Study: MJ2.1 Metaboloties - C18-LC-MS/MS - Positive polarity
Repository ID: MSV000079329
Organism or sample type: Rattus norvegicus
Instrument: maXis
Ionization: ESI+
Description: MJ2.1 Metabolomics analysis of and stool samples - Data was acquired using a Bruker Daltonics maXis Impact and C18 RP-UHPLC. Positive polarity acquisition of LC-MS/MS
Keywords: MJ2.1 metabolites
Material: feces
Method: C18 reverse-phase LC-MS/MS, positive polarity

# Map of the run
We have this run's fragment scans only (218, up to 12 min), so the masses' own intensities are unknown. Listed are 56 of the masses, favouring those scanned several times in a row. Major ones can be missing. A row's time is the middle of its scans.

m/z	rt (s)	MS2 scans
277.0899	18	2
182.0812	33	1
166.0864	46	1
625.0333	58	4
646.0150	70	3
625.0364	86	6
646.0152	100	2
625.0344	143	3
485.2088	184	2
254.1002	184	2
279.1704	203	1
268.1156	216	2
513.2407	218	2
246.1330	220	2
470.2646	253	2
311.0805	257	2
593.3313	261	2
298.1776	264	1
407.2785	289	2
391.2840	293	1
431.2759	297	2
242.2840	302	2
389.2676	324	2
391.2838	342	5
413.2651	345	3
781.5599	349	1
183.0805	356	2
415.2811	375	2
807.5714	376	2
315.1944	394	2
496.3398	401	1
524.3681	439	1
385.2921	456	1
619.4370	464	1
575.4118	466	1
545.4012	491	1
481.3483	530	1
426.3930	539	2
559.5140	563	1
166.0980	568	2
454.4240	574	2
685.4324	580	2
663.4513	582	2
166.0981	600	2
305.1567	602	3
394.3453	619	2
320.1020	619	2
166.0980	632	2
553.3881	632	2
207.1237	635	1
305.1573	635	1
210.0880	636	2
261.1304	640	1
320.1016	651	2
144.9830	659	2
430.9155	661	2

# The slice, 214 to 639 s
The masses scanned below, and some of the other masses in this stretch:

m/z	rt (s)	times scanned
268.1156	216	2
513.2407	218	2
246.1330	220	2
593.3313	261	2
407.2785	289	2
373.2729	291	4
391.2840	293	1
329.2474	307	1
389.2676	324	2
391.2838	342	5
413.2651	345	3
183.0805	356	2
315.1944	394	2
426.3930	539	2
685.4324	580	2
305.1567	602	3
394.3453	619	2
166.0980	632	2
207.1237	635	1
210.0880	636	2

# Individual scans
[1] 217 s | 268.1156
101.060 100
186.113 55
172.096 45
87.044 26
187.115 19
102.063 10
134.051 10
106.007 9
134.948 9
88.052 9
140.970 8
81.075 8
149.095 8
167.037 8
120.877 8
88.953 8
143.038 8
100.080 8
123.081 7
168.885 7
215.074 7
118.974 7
The ion is C11H19NNaO5+. Another ion of the same compound would help confirm this.
Assigned peaks:
  186.113 C9H16NO3+
  172.096 C8H14NO3+
  149.095 C10H13O+
  123.081 C8H11O+
  101.060 C5H9O2+
  87.044 C4H7O2+

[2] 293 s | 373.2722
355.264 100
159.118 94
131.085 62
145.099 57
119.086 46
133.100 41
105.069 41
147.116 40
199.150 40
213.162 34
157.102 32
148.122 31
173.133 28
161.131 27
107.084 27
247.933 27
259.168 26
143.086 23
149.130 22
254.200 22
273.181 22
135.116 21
Tentative composition C24H37O3+.
Assigned peaks:
  355.264 C24H35O2+
  259.168 C17H23O2+
  173.133 C13H17+
  159.118 C12H15+
  157.102 C12H13+
  147.116 C11H15+
  143.086 C11H11+
  133.100 C10H13+
  131.085 C10H11+
  119.086 C9H11+
  105.069 C8H9+

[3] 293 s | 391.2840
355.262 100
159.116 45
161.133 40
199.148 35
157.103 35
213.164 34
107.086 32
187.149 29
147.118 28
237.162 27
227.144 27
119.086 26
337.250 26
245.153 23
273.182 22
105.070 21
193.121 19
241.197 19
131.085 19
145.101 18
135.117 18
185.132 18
The ion is C24H39O4+.
Assigned peaks:
  355.262 C24H35O2+
  245.153 C16H21O2+
  213.164 C16H21+
  199.148 C15H19+
  185.132 C14H17+
  161.133 C12H17+
  159.116 C12H15+
  147.118 C11H15+
  145.101 C11H13+
  135.117 C10H15+
  131.085 C10H11+
  119.086 C9H11+
  107.086 C8H11+
  105.070 C8H9+

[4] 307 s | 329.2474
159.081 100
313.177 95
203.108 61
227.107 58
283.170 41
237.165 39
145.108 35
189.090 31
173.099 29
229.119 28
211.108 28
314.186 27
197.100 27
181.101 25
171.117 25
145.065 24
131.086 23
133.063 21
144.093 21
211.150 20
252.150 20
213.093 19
Tentative composition C22H33O2+. Much of the strong signal is not assigned to this ion.

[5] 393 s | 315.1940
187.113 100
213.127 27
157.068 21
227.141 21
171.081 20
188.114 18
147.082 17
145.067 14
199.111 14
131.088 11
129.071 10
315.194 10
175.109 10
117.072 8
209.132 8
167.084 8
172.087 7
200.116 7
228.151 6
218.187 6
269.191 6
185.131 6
Likely formula C20H26O3 ([M+H]+, ion C20H27O3+). A better scan would help confirm this.
Assigned peaks:
  315.194 precursor
  269.191 C19H25O+
  213.127 C15H17O+
  209.132 C16H17+
  199.111 C14H15O+
  187.113 C13H15O+
  171.081 C12H11O+
Structure candidates for C20H26O3 [M+H]+, most likely first:
  CC(C)c1ccc2c(c1)C(=O)CC1C(C)(C(=O)O)CCCC21C (0.30)
  something else (0.70)

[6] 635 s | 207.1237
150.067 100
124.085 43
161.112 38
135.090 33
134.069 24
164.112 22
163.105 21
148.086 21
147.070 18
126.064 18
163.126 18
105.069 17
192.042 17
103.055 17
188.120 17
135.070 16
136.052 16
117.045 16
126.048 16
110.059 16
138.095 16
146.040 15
Tentative composition C10H15N4O+. Another ion of the same compound would help confirm this. Much of the strong signal is not assigned to this ion.

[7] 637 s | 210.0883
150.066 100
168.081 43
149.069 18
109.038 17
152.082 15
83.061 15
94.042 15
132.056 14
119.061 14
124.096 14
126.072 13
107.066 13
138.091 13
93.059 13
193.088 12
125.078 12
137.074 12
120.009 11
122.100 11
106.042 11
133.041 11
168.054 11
Tentative composition C9H12N3O3+. A better scan would help confirm this.

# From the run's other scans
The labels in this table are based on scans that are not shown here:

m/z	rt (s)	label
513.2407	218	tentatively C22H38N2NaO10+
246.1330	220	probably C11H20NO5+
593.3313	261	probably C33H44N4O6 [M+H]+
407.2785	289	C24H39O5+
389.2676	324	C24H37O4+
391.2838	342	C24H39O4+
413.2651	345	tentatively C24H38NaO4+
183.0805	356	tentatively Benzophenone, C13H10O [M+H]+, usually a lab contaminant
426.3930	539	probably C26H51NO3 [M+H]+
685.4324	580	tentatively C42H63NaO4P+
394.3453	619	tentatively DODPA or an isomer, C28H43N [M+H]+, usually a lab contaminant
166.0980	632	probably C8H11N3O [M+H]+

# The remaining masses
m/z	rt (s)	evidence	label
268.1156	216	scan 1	probably C11H19NNaO5+
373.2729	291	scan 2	tentatively C24H37O3+
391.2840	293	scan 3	C24H39O4+
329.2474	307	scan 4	tentatively C22H33O2+ (the spectrum may be mixed)
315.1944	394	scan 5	probably C20H26O3 [M+H]+
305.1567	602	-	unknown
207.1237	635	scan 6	tentatively C10H15N4O+ (the spectrum may be mixed)
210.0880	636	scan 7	tentatively C9H12N3O3+